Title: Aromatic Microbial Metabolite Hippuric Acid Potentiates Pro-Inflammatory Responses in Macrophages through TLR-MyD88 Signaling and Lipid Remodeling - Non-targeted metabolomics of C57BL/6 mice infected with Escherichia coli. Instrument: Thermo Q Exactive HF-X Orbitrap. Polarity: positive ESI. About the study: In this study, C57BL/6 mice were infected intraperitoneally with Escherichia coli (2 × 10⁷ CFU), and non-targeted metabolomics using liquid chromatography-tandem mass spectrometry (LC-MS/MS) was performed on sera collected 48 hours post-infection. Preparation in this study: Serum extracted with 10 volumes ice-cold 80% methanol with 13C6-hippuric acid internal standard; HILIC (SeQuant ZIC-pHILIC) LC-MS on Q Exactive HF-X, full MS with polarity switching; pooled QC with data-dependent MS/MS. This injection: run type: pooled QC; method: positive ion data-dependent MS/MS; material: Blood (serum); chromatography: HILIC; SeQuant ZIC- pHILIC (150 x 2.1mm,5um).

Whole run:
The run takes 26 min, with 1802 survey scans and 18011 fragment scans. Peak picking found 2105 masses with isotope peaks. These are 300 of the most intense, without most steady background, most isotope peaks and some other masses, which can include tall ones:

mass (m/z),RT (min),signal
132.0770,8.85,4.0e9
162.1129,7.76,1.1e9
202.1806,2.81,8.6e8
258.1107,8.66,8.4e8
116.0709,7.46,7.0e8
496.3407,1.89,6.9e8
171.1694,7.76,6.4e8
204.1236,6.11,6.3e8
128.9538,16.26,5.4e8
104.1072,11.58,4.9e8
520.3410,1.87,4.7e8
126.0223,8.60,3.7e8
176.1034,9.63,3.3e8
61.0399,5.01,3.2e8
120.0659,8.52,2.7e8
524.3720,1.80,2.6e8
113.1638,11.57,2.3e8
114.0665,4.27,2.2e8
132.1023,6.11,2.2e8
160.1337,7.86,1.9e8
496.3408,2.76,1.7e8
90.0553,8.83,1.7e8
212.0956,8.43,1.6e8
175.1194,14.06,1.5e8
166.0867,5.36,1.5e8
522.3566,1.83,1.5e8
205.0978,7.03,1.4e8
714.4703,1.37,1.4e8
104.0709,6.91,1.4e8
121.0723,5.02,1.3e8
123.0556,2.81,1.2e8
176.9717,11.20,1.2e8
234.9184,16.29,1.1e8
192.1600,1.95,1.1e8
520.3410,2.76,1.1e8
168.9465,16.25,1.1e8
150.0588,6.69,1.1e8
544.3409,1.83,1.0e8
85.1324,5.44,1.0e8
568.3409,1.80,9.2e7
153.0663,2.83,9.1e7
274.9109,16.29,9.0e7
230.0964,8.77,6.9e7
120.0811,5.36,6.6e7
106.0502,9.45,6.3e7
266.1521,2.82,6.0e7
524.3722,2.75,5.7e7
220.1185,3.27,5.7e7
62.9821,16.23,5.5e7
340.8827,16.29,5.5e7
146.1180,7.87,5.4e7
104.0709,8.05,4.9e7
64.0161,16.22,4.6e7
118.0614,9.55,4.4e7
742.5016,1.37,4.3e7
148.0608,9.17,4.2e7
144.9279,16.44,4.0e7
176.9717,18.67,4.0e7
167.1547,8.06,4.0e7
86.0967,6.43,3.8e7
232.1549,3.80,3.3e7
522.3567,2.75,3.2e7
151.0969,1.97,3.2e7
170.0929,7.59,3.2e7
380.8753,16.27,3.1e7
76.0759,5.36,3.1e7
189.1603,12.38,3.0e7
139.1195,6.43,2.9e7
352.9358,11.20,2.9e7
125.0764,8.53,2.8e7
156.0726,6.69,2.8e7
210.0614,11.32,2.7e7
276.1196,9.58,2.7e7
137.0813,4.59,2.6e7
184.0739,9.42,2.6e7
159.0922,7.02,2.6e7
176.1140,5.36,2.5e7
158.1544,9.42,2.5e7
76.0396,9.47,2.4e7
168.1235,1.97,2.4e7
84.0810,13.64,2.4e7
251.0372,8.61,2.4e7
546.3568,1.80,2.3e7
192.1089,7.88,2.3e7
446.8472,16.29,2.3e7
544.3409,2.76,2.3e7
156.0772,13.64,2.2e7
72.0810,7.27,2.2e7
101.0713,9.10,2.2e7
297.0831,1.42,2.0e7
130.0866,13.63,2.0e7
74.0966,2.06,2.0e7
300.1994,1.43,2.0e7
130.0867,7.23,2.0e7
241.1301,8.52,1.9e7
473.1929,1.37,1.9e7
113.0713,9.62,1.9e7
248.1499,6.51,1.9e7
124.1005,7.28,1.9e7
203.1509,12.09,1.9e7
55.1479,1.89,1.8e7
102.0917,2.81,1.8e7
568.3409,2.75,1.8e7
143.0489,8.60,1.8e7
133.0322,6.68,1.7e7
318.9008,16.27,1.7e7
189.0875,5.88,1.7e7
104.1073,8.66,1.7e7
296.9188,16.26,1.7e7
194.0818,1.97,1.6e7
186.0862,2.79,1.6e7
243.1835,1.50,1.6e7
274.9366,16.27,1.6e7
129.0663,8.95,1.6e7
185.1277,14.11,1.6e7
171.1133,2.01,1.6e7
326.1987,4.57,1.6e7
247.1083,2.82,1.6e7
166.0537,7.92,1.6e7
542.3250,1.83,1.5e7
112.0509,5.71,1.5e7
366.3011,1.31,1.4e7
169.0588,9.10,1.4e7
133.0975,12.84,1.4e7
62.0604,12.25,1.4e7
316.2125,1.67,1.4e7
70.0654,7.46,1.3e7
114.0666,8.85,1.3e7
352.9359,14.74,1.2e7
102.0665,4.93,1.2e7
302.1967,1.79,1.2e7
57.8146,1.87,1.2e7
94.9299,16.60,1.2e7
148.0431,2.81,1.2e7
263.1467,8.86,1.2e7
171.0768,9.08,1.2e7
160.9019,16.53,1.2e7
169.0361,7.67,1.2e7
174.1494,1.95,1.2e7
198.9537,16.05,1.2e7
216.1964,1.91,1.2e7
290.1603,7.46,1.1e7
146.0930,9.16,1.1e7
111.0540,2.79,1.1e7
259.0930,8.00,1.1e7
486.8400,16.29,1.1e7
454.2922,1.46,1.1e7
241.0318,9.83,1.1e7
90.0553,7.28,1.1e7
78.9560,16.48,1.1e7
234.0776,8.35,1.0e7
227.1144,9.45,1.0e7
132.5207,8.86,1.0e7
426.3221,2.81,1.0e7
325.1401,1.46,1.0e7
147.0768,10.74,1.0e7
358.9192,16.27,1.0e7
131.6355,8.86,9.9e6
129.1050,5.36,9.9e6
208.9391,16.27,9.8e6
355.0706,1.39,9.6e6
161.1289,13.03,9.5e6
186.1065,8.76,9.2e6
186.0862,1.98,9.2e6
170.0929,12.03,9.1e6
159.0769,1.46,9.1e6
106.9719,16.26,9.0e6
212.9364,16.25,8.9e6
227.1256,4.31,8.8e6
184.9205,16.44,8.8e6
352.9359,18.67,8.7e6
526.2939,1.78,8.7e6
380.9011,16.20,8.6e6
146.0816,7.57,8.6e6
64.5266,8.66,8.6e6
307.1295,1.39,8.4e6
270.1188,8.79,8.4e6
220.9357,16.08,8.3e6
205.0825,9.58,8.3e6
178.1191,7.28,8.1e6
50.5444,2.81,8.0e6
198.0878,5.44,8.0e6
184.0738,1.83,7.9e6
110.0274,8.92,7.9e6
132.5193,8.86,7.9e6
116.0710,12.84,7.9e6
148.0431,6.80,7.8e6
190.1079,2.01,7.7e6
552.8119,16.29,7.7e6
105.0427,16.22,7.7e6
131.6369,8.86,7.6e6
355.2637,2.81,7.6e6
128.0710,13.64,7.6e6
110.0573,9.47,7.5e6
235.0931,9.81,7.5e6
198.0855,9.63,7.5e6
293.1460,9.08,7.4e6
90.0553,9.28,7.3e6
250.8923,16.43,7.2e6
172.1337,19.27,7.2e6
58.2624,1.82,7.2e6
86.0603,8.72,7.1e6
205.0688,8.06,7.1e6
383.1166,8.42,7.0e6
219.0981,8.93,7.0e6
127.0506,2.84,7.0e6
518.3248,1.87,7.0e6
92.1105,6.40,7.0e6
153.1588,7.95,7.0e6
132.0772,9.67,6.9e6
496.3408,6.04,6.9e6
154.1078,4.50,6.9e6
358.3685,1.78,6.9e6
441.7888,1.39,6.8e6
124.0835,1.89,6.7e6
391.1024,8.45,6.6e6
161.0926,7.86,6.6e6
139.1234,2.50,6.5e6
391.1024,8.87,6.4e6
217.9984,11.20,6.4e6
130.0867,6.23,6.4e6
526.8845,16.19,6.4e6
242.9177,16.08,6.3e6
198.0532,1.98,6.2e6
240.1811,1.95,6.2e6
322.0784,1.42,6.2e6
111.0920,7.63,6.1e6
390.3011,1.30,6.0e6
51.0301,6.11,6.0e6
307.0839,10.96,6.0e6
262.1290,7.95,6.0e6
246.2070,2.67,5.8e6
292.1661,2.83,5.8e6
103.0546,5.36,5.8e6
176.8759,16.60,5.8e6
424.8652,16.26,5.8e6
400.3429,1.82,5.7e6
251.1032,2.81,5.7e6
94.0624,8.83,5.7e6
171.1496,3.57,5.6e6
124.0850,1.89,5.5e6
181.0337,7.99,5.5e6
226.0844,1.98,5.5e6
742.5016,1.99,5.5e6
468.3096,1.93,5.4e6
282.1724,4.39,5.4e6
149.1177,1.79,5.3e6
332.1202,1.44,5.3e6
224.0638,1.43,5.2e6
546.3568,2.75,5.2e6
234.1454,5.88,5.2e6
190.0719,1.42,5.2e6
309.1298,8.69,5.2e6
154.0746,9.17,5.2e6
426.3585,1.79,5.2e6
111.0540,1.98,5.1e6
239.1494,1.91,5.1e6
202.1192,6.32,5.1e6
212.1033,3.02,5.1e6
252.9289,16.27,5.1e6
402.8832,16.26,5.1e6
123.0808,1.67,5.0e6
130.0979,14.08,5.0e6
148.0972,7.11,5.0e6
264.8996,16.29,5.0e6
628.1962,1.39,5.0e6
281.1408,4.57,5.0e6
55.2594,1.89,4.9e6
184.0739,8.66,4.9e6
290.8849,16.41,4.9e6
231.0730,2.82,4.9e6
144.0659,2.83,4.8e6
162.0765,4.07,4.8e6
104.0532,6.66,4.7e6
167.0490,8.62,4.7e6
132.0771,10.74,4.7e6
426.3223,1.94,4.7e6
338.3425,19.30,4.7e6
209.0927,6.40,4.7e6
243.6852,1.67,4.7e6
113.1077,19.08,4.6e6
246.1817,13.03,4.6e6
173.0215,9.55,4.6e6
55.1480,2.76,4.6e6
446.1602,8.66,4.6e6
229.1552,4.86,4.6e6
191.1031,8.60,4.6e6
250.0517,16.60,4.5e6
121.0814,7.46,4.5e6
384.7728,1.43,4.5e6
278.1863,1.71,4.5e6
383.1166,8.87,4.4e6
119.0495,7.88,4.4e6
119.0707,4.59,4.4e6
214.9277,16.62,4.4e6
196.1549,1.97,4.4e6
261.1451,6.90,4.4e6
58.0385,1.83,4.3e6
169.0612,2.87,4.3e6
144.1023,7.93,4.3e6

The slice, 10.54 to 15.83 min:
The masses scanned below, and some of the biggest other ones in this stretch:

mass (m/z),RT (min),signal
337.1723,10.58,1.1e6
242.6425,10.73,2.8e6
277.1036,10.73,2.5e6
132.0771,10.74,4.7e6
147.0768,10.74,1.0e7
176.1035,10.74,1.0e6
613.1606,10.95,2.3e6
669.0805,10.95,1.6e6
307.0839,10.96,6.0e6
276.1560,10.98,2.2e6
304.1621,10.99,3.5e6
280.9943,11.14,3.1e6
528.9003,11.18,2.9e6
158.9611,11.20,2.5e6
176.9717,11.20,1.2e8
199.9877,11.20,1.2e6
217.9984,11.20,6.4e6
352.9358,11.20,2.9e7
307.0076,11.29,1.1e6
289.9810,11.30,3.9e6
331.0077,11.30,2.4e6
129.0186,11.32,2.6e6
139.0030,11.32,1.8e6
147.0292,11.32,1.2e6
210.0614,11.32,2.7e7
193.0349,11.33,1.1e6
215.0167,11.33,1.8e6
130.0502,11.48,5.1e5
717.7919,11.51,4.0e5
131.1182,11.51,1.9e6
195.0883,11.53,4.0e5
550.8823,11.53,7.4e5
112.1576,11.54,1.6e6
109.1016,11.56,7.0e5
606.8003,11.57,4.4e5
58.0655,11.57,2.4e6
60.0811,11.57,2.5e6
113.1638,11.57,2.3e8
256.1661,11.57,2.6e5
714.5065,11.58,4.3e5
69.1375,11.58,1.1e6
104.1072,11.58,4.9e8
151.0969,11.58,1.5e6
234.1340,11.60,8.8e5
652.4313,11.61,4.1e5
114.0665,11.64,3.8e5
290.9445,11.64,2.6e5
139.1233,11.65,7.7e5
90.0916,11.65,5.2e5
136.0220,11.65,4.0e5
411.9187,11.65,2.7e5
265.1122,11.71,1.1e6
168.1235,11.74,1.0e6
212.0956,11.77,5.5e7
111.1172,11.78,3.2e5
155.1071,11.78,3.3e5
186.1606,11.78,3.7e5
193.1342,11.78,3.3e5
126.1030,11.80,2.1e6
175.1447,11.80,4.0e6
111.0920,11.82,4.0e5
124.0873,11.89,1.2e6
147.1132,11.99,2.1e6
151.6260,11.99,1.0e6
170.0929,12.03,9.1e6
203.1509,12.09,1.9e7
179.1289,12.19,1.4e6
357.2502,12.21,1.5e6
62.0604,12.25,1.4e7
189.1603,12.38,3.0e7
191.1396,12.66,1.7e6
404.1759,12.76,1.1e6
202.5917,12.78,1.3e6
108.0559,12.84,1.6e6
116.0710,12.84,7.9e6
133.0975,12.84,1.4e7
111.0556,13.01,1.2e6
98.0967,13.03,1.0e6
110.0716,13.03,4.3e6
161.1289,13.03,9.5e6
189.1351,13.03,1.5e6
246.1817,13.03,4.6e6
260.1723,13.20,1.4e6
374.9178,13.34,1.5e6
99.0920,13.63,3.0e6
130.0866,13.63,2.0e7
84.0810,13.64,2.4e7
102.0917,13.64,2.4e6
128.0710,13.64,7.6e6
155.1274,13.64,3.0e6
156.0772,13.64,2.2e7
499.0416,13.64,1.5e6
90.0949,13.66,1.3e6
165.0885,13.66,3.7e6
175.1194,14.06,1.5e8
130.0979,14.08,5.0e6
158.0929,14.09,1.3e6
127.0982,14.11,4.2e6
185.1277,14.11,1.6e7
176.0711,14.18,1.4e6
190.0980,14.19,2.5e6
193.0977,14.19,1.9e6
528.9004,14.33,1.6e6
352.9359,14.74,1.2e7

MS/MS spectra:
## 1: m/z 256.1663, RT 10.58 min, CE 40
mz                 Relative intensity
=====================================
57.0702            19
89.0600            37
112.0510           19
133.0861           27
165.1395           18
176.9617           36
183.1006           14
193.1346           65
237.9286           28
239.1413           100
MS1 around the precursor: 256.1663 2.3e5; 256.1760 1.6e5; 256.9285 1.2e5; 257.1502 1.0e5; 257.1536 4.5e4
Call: Fragments with one fitting formula: 165.1395 C10H17N2+, 133.0861 C6H13O3+, 112.0510 C4H6N3O+, 89.0600 C4H9O2+, 57.0702 C4H9+. Possible markers: 133.0861 (polyethylene glycol unit), 89.0600 (polyethylene glycol unit).

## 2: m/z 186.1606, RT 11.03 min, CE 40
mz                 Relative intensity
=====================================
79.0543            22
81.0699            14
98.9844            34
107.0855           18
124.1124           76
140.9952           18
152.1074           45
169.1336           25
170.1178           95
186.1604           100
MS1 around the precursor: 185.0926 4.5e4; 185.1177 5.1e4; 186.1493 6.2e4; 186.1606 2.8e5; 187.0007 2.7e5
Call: Precursor loses NH3 to 169.1336. Fragments with one fitting formula: 169.1336 C9H17N2O+, 124.1124 C8H14N+, 81.0699 C6H9+.

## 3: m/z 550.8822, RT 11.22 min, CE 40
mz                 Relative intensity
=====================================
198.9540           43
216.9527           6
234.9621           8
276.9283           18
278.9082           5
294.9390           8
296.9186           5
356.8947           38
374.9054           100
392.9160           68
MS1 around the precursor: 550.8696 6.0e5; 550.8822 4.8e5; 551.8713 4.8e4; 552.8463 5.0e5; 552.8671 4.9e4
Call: Reads as inorganic or metal-containing ion. The spectrum may be mixed.

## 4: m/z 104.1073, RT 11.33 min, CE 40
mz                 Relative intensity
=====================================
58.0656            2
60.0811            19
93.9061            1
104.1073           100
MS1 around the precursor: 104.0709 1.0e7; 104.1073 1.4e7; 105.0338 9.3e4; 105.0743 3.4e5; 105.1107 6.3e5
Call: Composition C5H14NO+; not identified further. Likely class: Organonitrogen compounds.
Fragment ions:
104.1073 precursor
60.0811 C3H10N+
58.0656 C3H8N+

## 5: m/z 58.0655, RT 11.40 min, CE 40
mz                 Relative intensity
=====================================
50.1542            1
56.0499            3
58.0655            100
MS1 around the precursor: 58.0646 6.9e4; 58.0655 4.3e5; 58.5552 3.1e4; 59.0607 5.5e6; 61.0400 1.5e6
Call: Composition C3H8N+; not identified further. Possibly formed in the source.

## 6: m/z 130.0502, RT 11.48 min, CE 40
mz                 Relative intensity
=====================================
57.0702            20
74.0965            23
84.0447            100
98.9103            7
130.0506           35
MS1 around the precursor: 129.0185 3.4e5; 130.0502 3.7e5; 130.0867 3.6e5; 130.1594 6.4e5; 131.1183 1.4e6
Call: Composition C5H8NO3+; not identified further. The spectrum may be mixed.
Fragment ions:
130.0506 precursor
84.0447 C4H6NO+

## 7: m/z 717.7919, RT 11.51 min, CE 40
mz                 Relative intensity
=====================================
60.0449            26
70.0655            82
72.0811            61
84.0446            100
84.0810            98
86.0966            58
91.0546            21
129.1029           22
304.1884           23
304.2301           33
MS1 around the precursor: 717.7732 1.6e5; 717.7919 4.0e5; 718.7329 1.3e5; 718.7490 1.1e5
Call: Fragments with one fitting formula: 129.1029 C6H13N2O+, 91.0546 C7H7+, 86.0966 C5H12N+, 84.0810 C5H10N+, 84.0446 C4H6NO+, 72.0811 C4H10N+, 70.0655 C4H8N+, 60.0449 C2H6NO+. Possible markers: 91.0546 (benzyl or tropylium), 86.0966 (leucine or isoleucine immonium), 84.0810 (lysine or pipecolate immonium).

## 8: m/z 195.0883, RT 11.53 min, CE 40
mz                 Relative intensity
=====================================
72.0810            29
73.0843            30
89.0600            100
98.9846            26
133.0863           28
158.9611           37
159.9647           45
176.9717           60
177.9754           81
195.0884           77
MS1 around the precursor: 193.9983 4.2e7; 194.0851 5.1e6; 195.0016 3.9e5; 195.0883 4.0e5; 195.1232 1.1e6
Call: Fragments with one fitting formula: 133.0863 C6H13O3+, 89.0600 C4H9O2+, 72.0810 C4H10N+. Possible markers: 133.0863 (polyethylene glycol unit), 89.0600 (polyethylene glycol unit). The spectrum may be mixed.

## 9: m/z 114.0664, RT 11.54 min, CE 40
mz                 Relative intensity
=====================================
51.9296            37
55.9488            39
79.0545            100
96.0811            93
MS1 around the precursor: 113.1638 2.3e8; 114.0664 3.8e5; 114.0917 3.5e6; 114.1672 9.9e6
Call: Ion formula probably C4H8N3O+. The spectrum may be mixed.

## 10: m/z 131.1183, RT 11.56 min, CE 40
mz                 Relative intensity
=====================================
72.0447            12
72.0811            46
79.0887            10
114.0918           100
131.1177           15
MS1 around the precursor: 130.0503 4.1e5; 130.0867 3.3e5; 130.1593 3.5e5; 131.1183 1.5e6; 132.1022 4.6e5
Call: C6H14N2O, seen as [M+H]+; assigned to N-acetylputrescine, CC(=O)NCCCCN.
Fragment ions:
131.1177 precursor
114.0918 C6H12NO+
72.0811 C4H10N+ (*CCCCN)
72.0447 C3H6NO+
Possible structures for C6H14N2O [M+H]+ (probability):
N-acetylputrescine, CC(=O)NCCCCN, p=99%
none of these, p=1%

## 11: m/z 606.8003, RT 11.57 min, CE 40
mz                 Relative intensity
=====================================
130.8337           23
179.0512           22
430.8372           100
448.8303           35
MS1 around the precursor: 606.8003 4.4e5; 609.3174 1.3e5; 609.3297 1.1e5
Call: Reads as inorganic or metal-containing ion.

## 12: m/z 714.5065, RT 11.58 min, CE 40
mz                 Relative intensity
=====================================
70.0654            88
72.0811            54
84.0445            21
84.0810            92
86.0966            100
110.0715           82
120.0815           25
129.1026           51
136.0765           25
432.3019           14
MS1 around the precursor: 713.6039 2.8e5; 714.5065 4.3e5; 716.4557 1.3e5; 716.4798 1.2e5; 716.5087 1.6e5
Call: Ranked ion formulas (unconfirmed): C41H68N3O7+, score 0.44. Fragments with one fitting formula: 136.0765 C8H10NO+, 129.1026 C6H13N2O+, 120.0815 C8H10N+, 110.0715 C5H8N3+, 86.0966 C5H12N+, 84.0810 C5H10N+, 84.0445 C4H6NO+, 72.0811 C4H10N+, 70.0654 C4H8N+. Possible markers: 136.0765 (tyrosine immonium), 120.0815 (phenylalanine immonium), 110.0715 (histidine immonium).

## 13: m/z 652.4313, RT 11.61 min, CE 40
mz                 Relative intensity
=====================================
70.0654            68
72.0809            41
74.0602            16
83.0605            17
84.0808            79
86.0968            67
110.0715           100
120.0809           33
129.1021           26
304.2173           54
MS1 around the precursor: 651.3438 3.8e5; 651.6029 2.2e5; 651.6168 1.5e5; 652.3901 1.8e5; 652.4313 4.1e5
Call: Ranked ion formulas (unconfirmed): C36H59N3NaO6+, score 0.13. Fragments with one fitting formula: 129.1021 C6H13N2O+, 120.0809 C8H10N+, 110.0715 C5H8N3+, 86.0968 C5H12N+, 84.0808 C5H10N+, 83.0605 C4H7N2+, 74.0602 C3H8NO+, 72.0809 C4H10N+, 70.0654 C4H8N+. Possible markers: 120.0809 (phenylalanine immonium), 110.0715 (histidine immonium), 86.0968 (leucine or isoleucine immonium).

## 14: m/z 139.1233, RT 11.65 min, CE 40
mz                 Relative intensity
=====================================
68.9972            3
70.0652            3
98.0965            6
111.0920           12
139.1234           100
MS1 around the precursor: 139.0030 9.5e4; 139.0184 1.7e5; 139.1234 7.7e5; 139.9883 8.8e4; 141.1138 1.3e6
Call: Composition C8H15N2+; not identified further.
Fragment ions:
139.1234 precursor
111.0920 C6H11N2+
98.0965 C6H12N+
70.0652 C4H8N+

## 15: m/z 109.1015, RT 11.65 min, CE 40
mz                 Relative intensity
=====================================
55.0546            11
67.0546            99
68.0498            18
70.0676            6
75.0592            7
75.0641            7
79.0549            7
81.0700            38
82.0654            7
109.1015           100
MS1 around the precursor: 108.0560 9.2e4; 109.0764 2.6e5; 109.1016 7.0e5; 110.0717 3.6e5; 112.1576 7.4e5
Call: Composition C8H13+; not identified further.
Fragment ions:
109.1015 precursor
81.0700 C6H9+
79.0549 C6H7+
67.0546 C5H7+
55.0546 C4H7+

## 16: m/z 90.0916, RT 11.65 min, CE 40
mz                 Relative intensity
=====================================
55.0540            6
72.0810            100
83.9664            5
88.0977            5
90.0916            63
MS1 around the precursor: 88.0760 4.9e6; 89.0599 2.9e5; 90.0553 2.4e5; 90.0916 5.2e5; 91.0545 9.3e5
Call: Composition C4H12NO+; not identified further. Possibly formed in the source.
Fragment ions:
90.0916 precursor
72.0810 C4H10N+
55.0540 C4H7+

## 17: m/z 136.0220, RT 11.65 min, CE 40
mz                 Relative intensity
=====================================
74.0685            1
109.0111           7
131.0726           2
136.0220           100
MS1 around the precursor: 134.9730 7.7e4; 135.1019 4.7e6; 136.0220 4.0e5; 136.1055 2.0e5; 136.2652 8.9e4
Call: Composition C7H6NS+; not identified further.
Fragment ions:
136.0220 precursor
109.0111 C6H5S+

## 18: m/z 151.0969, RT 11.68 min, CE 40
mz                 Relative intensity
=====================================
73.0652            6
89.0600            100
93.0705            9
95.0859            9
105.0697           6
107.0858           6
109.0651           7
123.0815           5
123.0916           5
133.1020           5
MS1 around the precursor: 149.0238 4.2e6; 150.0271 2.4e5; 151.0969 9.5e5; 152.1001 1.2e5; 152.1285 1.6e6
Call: C6H15O4+; most likely C6H14O4 as [M+H]+. No structure assigned. Likely class: Organooxygen compounds.
Fragment ions:
89.0600 C4H9O2+
73.0652 C4H9O+
Possible structures for C6H14O4 [M+H]+ (probability):
Triethylene glycol, OCCOCCOCCO, p=51%
none of these, p=49%

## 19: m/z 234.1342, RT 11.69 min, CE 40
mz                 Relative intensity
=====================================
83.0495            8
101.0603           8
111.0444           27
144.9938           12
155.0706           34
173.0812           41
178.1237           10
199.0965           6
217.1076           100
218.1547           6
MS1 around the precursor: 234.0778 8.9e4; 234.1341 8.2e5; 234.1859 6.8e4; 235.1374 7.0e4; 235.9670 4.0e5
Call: Composition C10H20NO5+; not identified further.
Fragment ions:
217.1076 C10H17O5+
199.0965 C10H15O4+
173.0812 C8H13O4+
155.0706 C8H11O3+
111.0444 C6H7O2+
101.0603 C5H9O2+
83.0495 C5H7O+

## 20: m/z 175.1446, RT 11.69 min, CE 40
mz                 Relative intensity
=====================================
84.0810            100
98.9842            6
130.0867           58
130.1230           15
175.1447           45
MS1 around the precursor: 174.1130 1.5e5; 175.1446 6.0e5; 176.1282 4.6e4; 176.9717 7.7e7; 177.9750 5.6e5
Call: C8H19N2O2+; most likely C8H18N2O2 as [M+H]+. No structure assigned. Likely class: Carboxylic acids and derivatives.
Fragment ions:
175.1447 precursor
130.1230 C7H16NO+
130.0867 C6H12NO2+
84.0810 C5H10N+
Possible structures for C8H18N2O2 [M+H]+ (probability):
N6,N6-Dimethyllysine, CN(C)CCCCC(N)C(=O)O, p=38%
2-amino-6-(ethylamino)hexanoic acid, CCNCCCCC(N)C(=O)O, p=5%
none of these, p=57%

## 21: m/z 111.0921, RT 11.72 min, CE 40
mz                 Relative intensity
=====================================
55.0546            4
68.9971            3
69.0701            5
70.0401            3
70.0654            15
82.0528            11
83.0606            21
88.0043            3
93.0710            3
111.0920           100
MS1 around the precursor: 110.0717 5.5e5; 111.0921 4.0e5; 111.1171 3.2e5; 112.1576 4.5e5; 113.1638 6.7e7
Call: Composition C6H11N2+; not identified further.
Fragment ions:
111.0920 precursor
83.0606 C4H7N2+
70.0654 C4H8N+
69.0701 C5H9+
55.0546 C4H7+

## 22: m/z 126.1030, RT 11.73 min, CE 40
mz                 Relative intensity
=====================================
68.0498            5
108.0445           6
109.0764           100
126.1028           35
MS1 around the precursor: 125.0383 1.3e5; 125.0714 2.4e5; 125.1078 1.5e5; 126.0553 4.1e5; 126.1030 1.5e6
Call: Composition C6H12N3+; not identified further.
Fragment ions:
126.1028 precursor
109.0764 C6H9N2+
68.0498 C4H6N+

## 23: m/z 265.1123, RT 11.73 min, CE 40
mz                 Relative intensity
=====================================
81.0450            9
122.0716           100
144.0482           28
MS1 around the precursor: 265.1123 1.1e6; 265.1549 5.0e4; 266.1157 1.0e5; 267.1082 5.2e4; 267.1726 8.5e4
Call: Composition C12H17N4OS+; not identified further.
Fragment ions:
144.0482 C6H10NOS+
122.0716 C6H8N3+
81.0450 C4H5N2+

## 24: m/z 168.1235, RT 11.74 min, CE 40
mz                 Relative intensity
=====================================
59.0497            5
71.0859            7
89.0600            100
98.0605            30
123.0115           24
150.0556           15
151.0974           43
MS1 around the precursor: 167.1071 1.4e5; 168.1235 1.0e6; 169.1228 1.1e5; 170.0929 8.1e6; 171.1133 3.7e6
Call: Composition C6H18NO4+; not identified further.
Fragment ions:
151.0974 C6H15O4+
89.0600 C4H9O2+
71.0859 C5H11+
59.0497 C3H7O+

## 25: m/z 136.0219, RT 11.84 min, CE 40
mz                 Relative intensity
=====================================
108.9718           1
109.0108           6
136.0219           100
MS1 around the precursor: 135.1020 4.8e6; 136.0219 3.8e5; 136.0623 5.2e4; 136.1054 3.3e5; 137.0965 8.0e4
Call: Composition C7H6NS+; not identified further. A better scan would help confirm this. The spectrum may be mixed.
Fragment ions:
136.0219 precursor
109.0108 C6H5S+

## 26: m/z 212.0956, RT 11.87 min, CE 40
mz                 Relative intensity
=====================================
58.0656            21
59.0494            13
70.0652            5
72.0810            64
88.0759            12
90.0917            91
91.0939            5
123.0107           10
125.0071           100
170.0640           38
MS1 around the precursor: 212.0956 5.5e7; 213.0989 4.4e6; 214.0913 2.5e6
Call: C7H18NO4S+; most likely C7H17NO4S as [M+H]+. No structure assigned.
Fragment ions:
123.0107 C3H7O3S+
90.0917 C4H12NO+
88.0759 C4H10NO+
72.0810 C4H10N+
70.0652 C4H8N+
59.0494 C3H7O+
58.0656 C3H8N+
Possible structures for C7H17NO4S [M+H]+ (probability):
C[N+](C)(CCO)CCCS(=O)(=O)[O-], p=36%
CCN(CCO)CCCS(=O)(=O)O (in silico), p=4%
none of these, p=60%

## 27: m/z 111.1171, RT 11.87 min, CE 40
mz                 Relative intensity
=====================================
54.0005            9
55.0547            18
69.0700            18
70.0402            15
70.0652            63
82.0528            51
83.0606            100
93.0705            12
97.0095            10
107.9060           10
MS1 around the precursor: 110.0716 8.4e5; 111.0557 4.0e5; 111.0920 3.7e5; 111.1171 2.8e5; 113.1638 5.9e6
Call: Fragments with one fitting formula: 69.0700 C5H9+, 55.0547 C4H7+. The spectrum may be mixed.

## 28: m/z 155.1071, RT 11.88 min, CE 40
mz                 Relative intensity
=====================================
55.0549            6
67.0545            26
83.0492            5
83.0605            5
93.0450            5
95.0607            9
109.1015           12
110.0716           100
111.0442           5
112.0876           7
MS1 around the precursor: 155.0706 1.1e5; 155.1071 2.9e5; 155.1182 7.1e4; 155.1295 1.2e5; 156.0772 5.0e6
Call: C9H15O2+; most likely C9H14O2 as [M+H]+. No structure assigned. The spectrum may be mixed.

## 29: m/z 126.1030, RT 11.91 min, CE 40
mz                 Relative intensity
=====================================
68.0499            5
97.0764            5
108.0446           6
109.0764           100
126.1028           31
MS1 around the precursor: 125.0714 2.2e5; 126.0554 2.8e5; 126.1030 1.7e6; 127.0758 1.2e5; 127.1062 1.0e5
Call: C6H12N3+; most likely C6H11N3 as [M+H]+. No structure assigned. Likely class: Organonitrogen compounds.
Fragment ions:
126.1028 precursor
109.0764 C6H9N2+
97.0764 C5H9N2+
68.0499 C4H6N+

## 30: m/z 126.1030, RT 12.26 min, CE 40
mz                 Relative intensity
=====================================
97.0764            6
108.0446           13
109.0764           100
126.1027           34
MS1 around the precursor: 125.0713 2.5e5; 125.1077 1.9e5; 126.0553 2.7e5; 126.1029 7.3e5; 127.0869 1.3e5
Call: C6H12N3+; most likely C6H11N3 as [M+H]+. No structure assigned.
Fragment ions:
126.1027 precursor
109.0764 C6H9N2+
97.0764 C5H9N2+
Possible structures for C6H11N3 [M+H]+ (probability):
1-Methylhistamine, Cn1cnc(CCN)c1, p=48%
4-Methylhistamine, Cc1[nH]cnc1CCN, p=28%
2-(2-methyl-1H-imidazol-5-yl)ethanamine, Cc1ncc(CCN)[nH]1, p=3%
none of these, p=21%

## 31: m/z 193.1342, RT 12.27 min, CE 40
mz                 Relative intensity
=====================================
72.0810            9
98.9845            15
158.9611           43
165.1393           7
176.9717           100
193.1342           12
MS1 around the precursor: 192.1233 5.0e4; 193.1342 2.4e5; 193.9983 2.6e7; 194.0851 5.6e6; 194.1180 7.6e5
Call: Ion formula probably C11H17N2O+. This spectrum alone may not be enough to confirm it. Some main peaks are unassigned, so the spectrum may be mixed.

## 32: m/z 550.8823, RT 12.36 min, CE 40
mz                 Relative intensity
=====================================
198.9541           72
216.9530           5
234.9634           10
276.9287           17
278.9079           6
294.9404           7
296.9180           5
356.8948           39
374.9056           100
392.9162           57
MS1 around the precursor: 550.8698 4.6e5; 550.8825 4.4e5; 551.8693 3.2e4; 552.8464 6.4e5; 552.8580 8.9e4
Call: Reads as inorganic or metal-containing ion. The spectrum may be mixed.

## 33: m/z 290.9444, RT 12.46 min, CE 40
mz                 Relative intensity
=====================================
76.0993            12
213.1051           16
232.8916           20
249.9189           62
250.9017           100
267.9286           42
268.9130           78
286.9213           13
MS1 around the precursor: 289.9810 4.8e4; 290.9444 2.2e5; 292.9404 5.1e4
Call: Reads as inorganic or metal-containing ion.

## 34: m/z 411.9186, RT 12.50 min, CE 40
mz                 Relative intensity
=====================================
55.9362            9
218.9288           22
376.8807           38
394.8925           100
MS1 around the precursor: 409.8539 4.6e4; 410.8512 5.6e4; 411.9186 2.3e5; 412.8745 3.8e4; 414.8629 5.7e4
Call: Reads as inorganic or metal-containing ion.

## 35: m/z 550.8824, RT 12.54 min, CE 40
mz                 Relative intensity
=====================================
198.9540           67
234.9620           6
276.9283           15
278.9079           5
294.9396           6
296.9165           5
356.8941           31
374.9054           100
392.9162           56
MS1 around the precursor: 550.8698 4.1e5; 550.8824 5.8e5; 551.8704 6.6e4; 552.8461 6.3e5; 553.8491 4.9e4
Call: Reads as inorganic or metal-containing ion.

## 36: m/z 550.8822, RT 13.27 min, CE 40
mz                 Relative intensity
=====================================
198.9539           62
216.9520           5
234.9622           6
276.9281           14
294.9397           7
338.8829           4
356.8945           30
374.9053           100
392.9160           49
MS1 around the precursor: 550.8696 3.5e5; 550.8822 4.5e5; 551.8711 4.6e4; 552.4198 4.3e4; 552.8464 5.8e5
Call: Reads as inorganic or metal-containing ion.

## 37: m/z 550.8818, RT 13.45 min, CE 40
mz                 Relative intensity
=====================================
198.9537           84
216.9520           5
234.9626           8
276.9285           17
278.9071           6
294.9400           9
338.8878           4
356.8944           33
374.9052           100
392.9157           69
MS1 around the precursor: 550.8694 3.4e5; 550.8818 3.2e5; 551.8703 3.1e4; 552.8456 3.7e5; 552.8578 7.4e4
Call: Reads as inorganic or metal-containing ion. The spectrum may be mixed.

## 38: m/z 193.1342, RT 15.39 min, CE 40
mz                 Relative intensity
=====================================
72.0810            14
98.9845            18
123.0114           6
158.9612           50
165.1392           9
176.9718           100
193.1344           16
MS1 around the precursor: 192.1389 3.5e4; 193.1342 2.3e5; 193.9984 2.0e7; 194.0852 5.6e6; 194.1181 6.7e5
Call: Ion formula probably C11H17N2O+. This spectrum alone may not be enough to confirm it. Some main peaks are unassigned, so the spectrum may be mixed.

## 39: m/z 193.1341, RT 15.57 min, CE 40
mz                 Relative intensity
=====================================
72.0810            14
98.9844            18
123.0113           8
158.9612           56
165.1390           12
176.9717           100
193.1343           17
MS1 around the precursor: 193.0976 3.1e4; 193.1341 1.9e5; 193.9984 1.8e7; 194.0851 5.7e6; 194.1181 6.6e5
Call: Ion formula probably C11H17N2O+. This spectrum alone may not be enough to confirm it. Some main peaks are unassigned, so the spectrum may be mixed.

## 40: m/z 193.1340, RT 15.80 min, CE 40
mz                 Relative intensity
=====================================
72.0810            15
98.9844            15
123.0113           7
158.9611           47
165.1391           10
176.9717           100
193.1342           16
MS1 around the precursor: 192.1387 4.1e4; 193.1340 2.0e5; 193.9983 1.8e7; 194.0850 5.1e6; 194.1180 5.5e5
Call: Ion formula probably C11H17N2O+. This spectrum alone may not be enough to confirm it. Some main peaks are unassigned, so the spectrum may be mixed.

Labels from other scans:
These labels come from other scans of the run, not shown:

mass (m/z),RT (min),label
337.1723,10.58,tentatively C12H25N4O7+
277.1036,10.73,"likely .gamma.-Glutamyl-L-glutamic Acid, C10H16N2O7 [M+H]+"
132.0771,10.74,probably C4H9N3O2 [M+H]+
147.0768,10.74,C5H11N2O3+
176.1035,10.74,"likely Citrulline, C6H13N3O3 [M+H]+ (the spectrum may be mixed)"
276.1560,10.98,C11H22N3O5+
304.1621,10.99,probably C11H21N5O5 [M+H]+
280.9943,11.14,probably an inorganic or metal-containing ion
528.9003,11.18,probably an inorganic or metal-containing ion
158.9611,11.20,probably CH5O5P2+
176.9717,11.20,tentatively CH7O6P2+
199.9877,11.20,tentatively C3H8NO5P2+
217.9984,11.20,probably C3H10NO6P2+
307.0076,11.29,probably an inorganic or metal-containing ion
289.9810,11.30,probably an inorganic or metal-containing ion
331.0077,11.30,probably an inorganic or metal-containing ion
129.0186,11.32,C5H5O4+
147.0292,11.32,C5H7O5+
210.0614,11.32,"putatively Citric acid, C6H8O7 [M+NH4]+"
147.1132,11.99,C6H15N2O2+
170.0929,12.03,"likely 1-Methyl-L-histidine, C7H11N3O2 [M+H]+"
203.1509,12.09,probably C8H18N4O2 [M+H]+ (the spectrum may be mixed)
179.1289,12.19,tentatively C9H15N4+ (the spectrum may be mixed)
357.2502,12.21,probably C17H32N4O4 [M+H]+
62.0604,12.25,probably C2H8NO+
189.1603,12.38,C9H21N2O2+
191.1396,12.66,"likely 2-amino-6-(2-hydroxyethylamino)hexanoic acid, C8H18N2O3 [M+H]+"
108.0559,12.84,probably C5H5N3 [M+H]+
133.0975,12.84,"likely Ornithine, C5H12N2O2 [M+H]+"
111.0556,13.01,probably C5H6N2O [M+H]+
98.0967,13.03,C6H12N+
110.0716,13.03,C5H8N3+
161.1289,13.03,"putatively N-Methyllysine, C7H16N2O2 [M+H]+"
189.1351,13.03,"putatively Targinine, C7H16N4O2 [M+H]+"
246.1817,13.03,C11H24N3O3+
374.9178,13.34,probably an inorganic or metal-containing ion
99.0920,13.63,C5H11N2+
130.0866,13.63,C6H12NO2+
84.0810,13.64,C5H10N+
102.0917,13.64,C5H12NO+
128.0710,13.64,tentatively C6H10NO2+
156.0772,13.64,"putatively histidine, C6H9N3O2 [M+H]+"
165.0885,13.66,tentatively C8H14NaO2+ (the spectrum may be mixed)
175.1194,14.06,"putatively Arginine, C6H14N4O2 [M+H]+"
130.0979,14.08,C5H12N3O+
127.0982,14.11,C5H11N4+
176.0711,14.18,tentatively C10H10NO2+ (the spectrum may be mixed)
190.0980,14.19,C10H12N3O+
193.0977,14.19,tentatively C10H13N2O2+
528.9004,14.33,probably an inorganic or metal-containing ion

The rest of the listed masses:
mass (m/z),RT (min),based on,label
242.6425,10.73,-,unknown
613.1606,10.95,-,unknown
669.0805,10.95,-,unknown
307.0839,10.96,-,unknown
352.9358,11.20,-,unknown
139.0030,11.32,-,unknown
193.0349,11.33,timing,probably [M+H]+ of the molecule that gives 210.0614 (putatively Citric acid)
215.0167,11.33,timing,probably [M+Na]+ of the molecule that gives 210.0614 (putatively Citric acid)
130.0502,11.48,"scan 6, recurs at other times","C5H8NO3+ (the spectrum may be mixed) (perhaps background, or a peak's tail)"
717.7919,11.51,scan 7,unknown
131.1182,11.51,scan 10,"N-acetylputrescine, C6H14N2O [M+H]+"
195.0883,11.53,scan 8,unknown
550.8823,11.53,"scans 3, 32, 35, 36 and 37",probably an inorganic or metal-containing ion
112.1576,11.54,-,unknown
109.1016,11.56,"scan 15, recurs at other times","C8H13+ (perhaps background, or a peak's tail)"
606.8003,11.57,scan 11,probably an inorganic or metal-containing ion
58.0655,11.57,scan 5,probably C3H8N+
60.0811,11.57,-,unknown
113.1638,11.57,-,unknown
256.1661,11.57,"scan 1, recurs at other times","unknown (perhaps background, or a peak's tail)"
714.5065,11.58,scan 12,unknown
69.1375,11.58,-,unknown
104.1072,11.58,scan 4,C5H14NO+
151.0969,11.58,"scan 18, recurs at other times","probably C6H14O4 [M+H]+ (perhaps background, or a peak's tail)"
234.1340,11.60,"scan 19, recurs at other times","C10H20NO5+ (perhaps background, or a peak's tail)"
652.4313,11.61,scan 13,unknown
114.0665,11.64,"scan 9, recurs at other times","tentatively C4H8N3O+ (the spectrum may be mixed) (perhaps background, or a peak's tail)"
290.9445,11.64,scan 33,probably an inorganic or metal-containing ion
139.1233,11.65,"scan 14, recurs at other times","C8H15N2+ (perhaps background, or a peak's tail)"
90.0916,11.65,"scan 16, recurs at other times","C4H12NO+ (perhaps background, or a peak's tail)"
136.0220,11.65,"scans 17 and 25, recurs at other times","C7H6NS+ (perhaps background, or a peak's tail)"
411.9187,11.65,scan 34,probably an inorganic or metal-containing ion
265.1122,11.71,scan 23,C12H17N4OS+
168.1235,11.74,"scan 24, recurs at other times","C6H18NO4+ (perhaps background, or a peak's tail)"
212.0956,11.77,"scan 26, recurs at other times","probably C7H17NO4S [M+H]+ (perhaps background, or a peak's tail)"
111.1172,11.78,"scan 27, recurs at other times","unknown (perhaps background, or a peak's tail)"
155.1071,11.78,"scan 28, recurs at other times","probably C9H14O2 [M+H]+ (the spectrum may be mixed) (perhaps background, or a peak's tail)"
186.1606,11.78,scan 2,unknown
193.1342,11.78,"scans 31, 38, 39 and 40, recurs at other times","tentatively C11H17N2O+ (the spectrum may be mixed) (perhaps background, or a peak's tail)"
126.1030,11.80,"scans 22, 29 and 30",probably C6H11N3 [M+H]+
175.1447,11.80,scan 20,probably C8H18N2O2 [M+H]+
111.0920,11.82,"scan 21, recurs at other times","C6H11N2+ (perhaps background, or a peak's tail)"
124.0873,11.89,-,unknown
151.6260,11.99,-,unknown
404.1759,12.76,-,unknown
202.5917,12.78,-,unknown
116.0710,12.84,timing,probably [M+H-NH3]+ of the molecule that gives 133.0975 (likely Ornithine)
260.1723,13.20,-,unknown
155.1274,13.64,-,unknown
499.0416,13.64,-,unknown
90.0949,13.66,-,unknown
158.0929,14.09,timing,probably [M+H-NH3]+ of the molecule that gives 175.1194 (putatively Arginine)
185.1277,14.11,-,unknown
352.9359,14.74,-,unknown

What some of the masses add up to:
- At 11.32 min, 3 masses probably come from one molecule, putatively Citric acid (C6H8O7): 210.0614 [M+NH4]+, 193.0349 [M+H]+ and 215.0167 [M+Na]+.
- At 12.84 min, 2 masses probably come from one molecule, likely Ornithine (C5H12N2O2): 133.0975 [M+H]+ and 116.0710 [M+H-NH3]+.
- At 14.06 min, 2 masses probably come from one molecule, putatively Arginine (C6H14N4O2): 175.1194 [M+H]+ and 158.0929 [M+H-NH3]+.